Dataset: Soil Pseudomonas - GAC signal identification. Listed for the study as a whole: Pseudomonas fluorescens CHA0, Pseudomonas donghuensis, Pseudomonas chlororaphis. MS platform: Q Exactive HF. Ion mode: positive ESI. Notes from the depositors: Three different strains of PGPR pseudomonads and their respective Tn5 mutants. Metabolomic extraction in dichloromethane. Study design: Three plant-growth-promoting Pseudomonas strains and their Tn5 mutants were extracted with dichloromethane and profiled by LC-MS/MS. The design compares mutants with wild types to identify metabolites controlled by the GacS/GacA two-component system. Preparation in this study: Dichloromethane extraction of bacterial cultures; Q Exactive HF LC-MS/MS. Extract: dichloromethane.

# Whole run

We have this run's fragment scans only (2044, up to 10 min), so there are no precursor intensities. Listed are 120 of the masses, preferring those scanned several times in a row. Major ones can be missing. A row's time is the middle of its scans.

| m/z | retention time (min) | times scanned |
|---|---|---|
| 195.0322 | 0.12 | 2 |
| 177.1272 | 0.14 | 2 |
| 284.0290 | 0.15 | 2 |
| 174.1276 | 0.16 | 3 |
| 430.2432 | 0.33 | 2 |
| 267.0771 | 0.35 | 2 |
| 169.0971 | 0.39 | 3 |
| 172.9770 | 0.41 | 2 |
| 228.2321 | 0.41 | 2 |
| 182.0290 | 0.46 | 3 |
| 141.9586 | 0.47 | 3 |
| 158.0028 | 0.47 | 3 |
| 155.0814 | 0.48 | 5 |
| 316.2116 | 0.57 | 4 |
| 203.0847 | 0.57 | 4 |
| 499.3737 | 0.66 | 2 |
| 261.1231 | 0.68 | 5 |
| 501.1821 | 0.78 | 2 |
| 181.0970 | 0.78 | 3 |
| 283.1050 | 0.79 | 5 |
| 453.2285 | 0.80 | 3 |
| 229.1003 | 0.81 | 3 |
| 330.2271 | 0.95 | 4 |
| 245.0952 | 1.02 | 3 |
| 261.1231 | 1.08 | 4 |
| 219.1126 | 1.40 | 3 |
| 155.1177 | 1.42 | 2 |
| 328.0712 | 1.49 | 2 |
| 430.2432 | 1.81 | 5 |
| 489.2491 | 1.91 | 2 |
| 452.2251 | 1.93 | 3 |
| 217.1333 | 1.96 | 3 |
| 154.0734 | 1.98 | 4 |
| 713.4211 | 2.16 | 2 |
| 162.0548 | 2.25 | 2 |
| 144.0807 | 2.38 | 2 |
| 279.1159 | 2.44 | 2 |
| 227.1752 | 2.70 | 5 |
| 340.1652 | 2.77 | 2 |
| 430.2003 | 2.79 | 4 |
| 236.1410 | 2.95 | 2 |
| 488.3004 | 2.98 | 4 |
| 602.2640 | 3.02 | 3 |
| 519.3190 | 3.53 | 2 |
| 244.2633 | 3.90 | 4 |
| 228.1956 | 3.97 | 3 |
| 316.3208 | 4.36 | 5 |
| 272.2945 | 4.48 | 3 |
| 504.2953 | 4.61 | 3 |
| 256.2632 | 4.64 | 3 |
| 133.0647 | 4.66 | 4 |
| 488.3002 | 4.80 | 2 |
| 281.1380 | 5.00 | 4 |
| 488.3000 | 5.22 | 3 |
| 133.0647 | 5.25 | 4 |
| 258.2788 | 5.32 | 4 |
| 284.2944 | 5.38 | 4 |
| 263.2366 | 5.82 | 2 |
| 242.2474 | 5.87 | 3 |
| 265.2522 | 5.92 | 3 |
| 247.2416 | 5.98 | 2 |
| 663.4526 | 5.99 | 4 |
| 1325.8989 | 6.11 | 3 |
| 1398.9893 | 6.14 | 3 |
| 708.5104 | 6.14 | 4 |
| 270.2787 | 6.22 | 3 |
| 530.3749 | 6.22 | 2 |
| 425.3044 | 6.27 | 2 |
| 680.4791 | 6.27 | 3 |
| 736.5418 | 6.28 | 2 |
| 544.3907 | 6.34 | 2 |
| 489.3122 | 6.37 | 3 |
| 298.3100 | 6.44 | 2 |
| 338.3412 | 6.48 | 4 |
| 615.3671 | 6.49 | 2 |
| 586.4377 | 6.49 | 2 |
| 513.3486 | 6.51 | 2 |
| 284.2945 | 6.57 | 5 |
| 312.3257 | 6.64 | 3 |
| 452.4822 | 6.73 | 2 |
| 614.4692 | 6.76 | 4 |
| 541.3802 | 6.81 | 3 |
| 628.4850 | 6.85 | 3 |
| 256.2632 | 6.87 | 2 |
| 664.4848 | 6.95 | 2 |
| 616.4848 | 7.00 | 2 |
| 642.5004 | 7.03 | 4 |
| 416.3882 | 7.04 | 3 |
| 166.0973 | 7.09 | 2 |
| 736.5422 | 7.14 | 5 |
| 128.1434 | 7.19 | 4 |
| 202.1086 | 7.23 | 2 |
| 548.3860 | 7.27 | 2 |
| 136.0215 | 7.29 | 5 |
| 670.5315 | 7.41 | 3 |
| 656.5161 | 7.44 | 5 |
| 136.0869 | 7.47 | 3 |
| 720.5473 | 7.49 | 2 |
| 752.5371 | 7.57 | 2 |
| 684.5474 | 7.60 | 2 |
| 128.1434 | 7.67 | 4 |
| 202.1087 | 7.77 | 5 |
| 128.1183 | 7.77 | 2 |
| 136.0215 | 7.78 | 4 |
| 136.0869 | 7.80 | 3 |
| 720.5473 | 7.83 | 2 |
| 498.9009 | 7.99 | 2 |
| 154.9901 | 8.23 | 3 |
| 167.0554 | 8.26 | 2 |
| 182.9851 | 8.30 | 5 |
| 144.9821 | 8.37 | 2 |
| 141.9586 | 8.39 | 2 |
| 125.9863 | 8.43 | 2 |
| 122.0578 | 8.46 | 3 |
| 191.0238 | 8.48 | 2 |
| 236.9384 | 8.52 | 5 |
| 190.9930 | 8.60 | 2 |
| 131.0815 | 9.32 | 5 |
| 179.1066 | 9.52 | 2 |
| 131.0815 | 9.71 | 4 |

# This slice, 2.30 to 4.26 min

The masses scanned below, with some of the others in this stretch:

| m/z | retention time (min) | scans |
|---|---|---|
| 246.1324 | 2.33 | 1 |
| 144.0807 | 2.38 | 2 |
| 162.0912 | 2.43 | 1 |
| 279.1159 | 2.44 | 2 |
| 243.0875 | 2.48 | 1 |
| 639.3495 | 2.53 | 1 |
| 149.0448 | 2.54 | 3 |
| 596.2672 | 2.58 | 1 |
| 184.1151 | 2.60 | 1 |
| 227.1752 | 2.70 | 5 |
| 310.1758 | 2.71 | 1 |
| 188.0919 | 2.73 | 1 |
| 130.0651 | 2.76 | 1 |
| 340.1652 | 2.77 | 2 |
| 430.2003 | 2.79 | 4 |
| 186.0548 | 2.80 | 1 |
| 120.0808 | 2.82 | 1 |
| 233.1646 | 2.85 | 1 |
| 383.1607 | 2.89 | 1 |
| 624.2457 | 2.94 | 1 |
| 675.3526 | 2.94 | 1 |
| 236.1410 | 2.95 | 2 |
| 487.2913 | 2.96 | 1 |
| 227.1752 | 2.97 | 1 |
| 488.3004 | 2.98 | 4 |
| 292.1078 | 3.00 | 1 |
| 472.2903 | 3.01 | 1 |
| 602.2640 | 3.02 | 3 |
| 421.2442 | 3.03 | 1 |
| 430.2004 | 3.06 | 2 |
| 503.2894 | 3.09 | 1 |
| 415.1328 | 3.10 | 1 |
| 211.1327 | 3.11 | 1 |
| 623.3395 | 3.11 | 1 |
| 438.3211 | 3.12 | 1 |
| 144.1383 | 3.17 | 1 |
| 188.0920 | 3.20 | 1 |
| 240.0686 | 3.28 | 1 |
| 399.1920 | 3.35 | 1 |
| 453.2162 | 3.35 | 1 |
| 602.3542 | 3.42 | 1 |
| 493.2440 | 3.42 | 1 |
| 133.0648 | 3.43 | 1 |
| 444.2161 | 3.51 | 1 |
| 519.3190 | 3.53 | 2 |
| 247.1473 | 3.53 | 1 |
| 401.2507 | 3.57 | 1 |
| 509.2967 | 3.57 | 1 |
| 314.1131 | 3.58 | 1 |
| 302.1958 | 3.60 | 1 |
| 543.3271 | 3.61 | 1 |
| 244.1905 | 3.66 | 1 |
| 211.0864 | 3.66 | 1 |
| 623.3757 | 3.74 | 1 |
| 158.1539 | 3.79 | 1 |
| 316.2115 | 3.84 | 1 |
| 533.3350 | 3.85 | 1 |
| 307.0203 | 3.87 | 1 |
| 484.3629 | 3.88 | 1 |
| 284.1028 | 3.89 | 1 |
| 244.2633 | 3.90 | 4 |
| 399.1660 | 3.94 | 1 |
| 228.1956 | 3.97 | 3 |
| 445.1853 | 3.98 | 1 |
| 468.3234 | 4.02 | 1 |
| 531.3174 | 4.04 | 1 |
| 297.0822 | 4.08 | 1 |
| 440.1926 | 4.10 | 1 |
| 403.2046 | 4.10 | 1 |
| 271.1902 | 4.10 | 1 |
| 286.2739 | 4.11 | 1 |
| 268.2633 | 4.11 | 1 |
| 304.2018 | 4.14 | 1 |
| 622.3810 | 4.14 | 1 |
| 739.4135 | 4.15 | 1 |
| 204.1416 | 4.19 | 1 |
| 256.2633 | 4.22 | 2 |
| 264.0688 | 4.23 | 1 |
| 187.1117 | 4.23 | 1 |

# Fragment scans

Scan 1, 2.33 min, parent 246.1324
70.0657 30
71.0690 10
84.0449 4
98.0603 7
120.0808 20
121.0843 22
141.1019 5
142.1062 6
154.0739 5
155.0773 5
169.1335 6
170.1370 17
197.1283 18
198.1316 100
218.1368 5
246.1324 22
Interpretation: Small ions: 169.1335 C9H17N2O+, 120.0808 C8H10N+, 98.0603 C5H8NO+, 70.0657 C4H8N+.

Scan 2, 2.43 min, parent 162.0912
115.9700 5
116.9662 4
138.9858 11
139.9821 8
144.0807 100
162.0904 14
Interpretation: Likely formula C10H11NO ([M+H]+, ion C10H12NO+).
Chance of each structure for C10H11NO [M+H]+: 0.34 Indole-3-ethanol, OCCc1c[nH]c2ccccc12; 0.09 Dereplicator Identification - Pediculine, CC1C=C(CO)c2ccncc21; 0.57 other
Fragment ions: 162.0904: precursor; 144.0807: C10H10N+ (loss of H2O)

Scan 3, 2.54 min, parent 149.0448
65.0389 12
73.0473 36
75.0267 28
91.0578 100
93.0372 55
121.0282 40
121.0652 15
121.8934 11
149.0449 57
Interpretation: Unknown.

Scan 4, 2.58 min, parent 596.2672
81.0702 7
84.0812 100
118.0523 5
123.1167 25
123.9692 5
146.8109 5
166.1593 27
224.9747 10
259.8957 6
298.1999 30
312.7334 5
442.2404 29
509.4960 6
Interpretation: Tentative composition C27H43NNaO12+. This ion alone may not settle the call.
Fragment ions: 442.2404: C20H37NNaO8+; 298.1999: C14H29NNaO4+; 166.1593: C11H20N+; 123.1167: C9H15+; 84.0812: C5H10N+; 81.0702: C6H9+

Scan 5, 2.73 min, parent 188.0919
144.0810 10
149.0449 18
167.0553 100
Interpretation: Likely siloxane background ion.

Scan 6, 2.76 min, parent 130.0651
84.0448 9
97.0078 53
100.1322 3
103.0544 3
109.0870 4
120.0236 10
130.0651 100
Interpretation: Ion formula C9H8N+; adduct and structure open. This scan alone may not settle the call.

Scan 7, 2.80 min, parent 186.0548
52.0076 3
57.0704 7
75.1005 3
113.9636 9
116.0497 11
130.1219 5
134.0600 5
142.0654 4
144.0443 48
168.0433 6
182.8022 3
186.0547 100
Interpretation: Ion formula C11H8NO2+; adduct and structure open. This scan alone may not settle the call.
Fragment ions: 186.0547: precursor; 144.0443: C9H6NO+ (loss of C2H2O); 142.0654: C10H8N+ (loss of CO2); 116.0497: C8H6N+ (loss of C3H2O2)

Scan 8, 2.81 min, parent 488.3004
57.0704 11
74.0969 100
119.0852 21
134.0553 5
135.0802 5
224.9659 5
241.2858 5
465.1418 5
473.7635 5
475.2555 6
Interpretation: Ranked ion formulas (unconfirmed): C28H42NO6+, score 0.68. Under C28H42NO6+: fragment formulas: 135.0802 C9H11O+, 119.0852 C9H11+, 74.0969 C4H12N+, 57.0704 C4H9+.

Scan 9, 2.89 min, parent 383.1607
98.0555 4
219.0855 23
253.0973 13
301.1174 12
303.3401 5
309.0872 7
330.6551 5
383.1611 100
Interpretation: Ion formula C16H28N2NaO5S+; adduct and structure open. This ion alone may not settle the call.

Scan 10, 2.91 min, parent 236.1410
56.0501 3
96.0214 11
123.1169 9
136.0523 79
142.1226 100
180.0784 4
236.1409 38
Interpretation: Small ions: 142.1226 C8H16NO+, 123.1169 C9H15+.

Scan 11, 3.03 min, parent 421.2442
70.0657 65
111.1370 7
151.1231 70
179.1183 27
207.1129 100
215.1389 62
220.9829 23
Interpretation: Likely formula C21H32N4O5 ([M+H]+, ion C21H33N4O5+). Likely class: Carboxylic acids and derivatives.
Fragment ions: 215.1389: C10H19N2O3+; 207.1129: C11H15N2O2+; 179.1183: C10H15N2O+; 151.1231: C9H15N2+; 70.0657: C4H8N+

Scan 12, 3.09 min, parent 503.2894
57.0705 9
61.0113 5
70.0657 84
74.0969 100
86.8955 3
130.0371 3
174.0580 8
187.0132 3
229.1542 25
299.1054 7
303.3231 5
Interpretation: Small ions: 74.0969 C4H12N+, 70.0657 C4H8N+.

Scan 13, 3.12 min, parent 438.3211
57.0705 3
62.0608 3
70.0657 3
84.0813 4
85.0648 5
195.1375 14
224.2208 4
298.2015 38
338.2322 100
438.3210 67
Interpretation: Ranked ion formulas (unconfirmed): C25H44NO5+, score 0.88. Under C25H44NO5+: fragments: 338.2322 C19H32NO4+, 298.2015 C16H28NO4+, 195.1375 C12H19O2+, 85.0648 C5H9O+.

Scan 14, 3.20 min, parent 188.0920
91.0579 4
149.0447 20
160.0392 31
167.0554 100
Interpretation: Likely siloxane background ion.

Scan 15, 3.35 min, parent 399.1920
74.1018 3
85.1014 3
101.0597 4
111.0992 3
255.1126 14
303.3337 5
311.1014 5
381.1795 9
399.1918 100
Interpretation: Small ions: 101.0597 C5H9O2+, 85.1014 C6H13+.

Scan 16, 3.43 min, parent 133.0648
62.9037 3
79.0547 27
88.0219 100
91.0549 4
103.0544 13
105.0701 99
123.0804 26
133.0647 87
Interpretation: Ion formula C9H9O+; adduct and structure open.
Fragment ions: 133.0647: precursor; 105.0701: C8H9+ (loss of CO); 103.0544: C8H7+ (loss of CH2O); 79.0547: C6H7+ (loss of C3H2O)

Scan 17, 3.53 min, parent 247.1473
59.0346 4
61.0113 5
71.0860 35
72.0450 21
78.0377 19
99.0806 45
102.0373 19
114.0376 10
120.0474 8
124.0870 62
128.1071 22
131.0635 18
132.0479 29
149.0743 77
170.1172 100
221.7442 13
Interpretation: [M+H]+ of C11H22N2O2S; best candidate, uncertain: CC(C)(C)CC(=O)NCCC(=O)NCCS. Likely class: Fatty Acyls.
Chance of each structure for C11H22N2O2S [M+H]+: 0.58 CC(C)(C)CC(=O)NCCC(=O)NCCS; 0.42 other
Fragment ions: 170.1172: C9H16NO2+ (loss of C2H7NS); 149.0743: C5H13N2OS+ (loss of C6H10O); 132.0479: C5H10NOS+; 131.0635: C5H11N2S+; 128.1071: C7H14NO+; 120.0474: C4H10NOS+; 114.0376: C5H8NS+; 102.0373: C4H8NS+; 99.0806: C6H11O+; 78.0377: C2H8NS+; 72.0450: C3H6NO+; 71.0860: C5H11+; 61.0113: C2H5S+

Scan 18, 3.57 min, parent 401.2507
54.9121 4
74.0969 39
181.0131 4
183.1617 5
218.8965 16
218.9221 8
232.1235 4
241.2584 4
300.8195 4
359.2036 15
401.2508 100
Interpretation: Mass differences fit C3H6 to 359.2036. Small ions: 74.0969 C4H12N+.

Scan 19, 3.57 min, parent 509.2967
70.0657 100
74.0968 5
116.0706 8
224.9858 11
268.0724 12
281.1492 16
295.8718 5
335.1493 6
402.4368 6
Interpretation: Likely formula C25H40N4O7 ([M+H]+, ion C25H41N4O7+). This ion alone may not settle the call.
Fragment ions: 335.1493: C18H23O6+; 281.1492: C14H21N2O4+; 268.0724: C14H10N3O3+; 116.0706: C5H10NO2+; 74.0968: C4H12N+; 70.0657: C4H8N+

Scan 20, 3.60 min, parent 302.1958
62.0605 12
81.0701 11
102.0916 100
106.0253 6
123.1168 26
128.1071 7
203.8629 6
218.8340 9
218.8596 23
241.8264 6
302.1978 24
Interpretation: Tentatively CC1(C)CC(OC(=O)CCC(=O)O)CC(C)(C)N1CCO or a related isomer (C15H27NO5, [M+H]+).
Chance of each structure for C15H27NO5 [M+H]+: 0.40 CC1(C)CC(OC(=O)CCC(=O)O)CC(C)(C)N1CCO; 0.60 other
Fragment ions: 302.1978: precursor; 128.1071: C7H14NO+; 123.1168: C9H15+; 102.0916: C5H12NO+; 81.0701: C6H9+; 62.0605: C2H8NO+

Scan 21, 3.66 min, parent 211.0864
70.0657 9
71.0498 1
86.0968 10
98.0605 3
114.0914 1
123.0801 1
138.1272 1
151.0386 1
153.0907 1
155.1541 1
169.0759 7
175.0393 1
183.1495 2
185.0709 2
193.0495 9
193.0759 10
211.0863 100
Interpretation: Ion formula C13H11N2O+; adduct and structure open.

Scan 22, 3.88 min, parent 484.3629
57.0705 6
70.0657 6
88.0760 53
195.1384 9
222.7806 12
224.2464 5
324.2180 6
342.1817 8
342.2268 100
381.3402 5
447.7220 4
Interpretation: Tentative composition C27H50NO6+.
Fragment ions: 342.2268: C18H32NO5+; 324.2180: C18H30NO4+; 195.1384: C12H19O2+; 88.0760: C4H10NO+; 70.0657: C4H8N+; 57.0705: C4H9+

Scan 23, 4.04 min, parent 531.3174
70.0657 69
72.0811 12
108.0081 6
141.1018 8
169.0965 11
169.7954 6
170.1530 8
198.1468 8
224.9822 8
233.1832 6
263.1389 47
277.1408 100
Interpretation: Small ions: 72.0811 C4H10N+, 70.0657 C4H8N+.

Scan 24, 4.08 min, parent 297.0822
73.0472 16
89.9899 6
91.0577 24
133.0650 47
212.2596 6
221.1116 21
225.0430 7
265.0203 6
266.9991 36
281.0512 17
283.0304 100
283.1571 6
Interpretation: Likely metal adduct ion.

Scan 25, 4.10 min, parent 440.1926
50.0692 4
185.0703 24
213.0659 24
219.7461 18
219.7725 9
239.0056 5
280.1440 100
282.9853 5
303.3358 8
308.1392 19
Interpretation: Tentative composition C22H26N5O5+. Likely class: Carboxylic acids and derivatives.
Fragment ions: 308.1392: C18H18N3O2+; 280.1440: C17H18N3O+; 213.0659: C12H9N2O2+; 185.0703: C11H9N2O+

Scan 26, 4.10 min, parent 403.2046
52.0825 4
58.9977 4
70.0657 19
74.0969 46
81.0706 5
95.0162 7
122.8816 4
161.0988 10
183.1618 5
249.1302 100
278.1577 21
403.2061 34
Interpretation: Small ions: 74.0969 C4H12N+, 70.0657 C4H8N+.

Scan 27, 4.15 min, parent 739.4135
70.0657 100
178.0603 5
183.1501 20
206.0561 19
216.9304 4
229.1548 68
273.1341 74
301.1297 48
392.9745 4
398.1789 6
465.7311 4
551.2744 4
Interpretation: Likely formula C37H54N8O8 ([M+H]+, ion C37H55N8O8+).
Fragment ions: 398.1789: C15H24N7O6+; 301.1297: C15H17N4O3+; 229.1548: C11H21N2O3+; 206.0561: C9H8N3O3+; 183.1501: C10H19N2O+; 70.0657: C4H8N+

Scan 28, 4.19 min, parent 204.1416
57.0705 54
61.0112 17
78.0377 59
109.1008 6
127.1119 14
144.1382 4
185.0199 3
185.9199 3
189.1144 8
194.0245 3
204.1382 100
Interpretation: Small ions: 144.1382 C8H18NO+, 127.1119 C8H15O+.

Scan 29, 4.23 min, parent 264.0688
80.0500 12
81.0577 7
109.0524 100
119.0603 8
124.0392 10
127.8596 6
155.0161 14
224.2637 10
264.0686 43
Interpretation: Likely formula C13H13NO3S ([M+H]+, ion C13H14NO3S+). Likely class: Benzene and substituted derivatives.
Chance of each structure for C13H13NO3S [M+H]+: 0.06 (3-aminophenyl) 4-methylbenzenesulfonate, Cc1ccc(S(=O)(=O)Oc2cccc(N)c2)cc1; 0.04 N-(3-hydroxyphenyl)-4-methylbenzenesulfonamide, Cc1ccc(S(=O)(=O)Nc2cccc(O)c2)cc1; 0.90 other
Fragment ions: 264.0686: precursor; 155.0161: C7H7O2S+; 124.0392: C6H6NO2+; 109.0524: C6H7NO+•; 80.0500: C5H6N+

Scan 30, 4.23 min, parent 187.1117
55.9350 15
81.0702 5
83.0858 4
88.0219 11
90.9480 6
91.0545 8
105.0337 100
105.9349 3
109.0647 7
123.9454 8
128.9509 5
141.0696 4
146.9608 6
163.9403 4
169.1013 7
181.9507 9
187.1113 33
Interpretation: Tentative composition C13H15O+. This ion alone may not settle the call.
Fragment ions: 187.1113: precursor; 169.1013: C13H13+ (loss of H2O); 141.0696: C11H9+ (loss of C2H6O); 109.0647: C7H9O+ (loss of C6H6); 105.0337: C7H5O+ (loss of C6H10); 91.0545: C7H7+ (loss of C6H8O); 81.0702: C6H9+

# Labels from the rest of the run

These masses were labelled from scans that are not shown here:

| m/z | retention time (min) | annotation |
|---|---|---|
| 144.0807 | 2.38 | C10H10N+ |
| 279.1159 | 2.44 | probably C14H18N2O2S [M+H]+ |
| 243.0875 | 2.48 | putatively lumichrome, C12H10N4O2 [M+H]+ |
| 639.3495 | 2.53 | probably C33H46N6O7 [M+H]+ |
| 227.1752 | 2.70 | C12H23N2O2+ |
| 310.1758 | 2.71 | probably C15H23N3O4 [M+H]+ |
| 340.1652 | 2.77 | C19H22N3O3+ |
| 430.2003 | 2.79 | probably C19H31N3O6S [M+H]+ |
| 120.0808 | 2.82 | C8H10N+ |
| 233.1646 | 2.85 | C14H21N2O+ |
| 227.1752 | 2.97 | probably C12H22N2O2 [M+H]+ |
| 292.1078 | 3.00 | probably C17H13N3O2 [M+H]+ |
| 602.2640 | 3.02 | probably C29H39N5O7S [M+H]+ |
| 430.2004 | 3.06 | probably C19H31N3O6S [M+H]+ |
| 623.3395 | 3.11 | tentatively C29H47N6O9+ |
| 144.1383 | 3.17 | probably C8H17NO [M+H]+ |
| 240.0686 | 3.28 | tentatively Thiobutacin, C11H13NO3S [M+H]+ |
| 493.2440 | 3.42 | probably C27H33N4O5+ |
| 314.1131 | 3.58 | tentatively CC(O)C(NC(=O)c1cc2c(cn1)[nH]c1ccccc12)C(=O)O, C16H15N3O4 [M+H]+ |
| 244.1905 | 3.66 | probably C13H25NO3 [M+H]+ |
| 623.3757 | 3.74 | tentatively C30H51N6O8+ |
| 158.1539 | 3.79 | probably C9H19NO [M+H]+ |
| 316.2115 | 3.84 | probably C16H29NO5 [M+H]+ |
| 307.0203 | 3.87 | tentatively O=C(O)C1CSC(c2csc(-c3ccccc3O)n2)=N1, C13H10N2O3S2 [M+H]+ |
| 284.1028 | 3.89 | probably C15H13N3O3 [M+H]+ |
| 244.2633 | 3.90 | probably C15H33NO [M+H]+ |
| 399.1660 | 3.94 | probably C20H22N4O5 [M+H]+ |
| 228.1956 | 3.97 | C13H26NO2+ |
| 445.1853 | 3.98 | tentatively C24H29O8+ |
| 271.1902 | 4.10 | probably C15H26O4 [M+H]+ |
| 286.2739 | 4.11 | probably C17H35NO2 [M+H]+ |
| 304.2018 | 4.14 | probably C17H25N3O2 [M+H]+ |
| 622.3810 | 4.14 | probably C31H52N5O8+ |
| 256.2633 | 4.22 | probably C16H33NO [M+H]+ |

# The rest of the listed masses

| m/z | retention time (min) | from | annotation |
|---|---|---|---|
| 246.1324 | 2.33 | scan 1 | not assigned |
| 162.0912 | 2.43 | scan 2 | probably C10H11NO [M+H]+ |
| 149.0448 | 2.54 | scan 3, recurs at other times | not assigned (perhaps background, or a peak's tail) |
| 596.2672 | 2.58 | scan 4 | tentatively C27H43NNaO12+ |
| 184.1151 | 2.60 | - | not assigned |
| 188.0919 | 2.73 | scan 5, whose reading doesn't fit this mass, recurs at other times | not assigned (perhaps background, or a peak's tail) |
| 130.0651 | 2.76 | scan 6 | probably C9H8N+ |
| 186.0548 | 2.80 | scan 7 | probably C11H8NO2+ |
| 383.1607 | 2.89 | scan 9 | probably C16H28N2NaO5S+ |
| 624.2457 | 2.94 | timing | probably [M+Na]+ of the molecule that gives 602.2640 (C29H39N5O7S) |
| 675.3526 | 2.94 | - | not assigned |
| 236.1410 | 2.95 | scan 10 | not assigned |
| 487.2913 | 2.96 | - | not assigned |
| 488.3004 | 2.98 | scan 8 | not assigned |
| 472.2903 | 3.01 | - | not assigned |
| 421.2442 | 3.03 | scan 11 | probably C21H32N4O5 [M+H]+ |
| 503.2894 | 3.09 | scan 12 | not assigned |
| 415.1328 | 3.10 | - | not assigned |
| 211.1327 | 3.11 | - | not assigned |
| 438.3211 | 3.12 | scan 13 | not assigned |
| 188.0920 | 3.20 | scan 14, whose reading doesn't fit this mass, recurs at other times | not assigned (perhaps background, or a peak's tail) |
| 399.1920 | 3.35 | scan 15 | not assigned |
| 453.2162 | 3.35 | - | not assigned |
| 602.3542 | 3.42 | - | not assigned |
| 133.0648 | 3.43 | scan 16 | C9H9O+ |
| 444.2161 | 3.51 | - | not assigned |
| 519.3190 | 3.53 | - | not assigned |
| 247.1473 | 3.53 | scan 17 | tentatively CC(C)(C)CC(=O)NCCC(=O)NCCS, C11H22N2O2S [M+H]+ |
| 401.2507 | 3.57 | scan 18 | not assigned |
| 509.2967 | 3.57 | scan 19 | probably C25H40N4O7 [M+H]+ |
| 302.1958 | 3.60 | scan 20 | tentatively CC1(C)CC(OC(=O)CCC(=O)O)CC(C)(C)N1CCO or an isomer, C15H27NO5 [M+H]+, usually a lab contaminant |
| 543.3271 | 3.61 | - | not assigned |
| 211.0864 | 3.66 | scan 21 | probably C13H11N2O+ |
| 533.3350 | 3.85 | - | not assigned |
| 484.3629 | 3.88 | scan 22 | tentatively C27H50NO6+ |
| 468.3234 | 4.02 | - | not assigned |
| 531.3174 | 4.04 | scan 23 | not assigned |
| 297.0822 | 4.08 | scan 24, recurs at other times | probably a metal adduct ion (perhaps background, or a peak's tail) |
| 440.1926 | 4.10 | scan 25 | tentatively C22H26N5O5+ |
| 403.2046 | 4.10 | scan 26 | not assigned |
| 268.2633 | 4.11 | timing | probably [M+H-H2O]+ of the molecule that gives 286.2739 (C17H35NO2) |
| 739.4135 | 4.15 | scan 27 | probably C37H54N8O8 [M+H]+ |
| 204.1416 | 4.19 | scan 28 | not assigned |
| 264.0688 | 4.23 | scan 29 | probably C13H13NO3S [M+H]+ |
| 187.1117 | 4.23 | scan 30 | tentatively C13H15O+ |

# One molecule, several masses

- At 3.02 min, 2 masses probably come from one molecule, C29H39N5O7S: 602.2640 [M+H]+ and 624.2457 [M+Na]+.
- At 4.11 min, 2 masses probably come from one molecule, C17H35NO2: 286.2739 [M+H]+ and 268.2633 [M+H-H2O]+.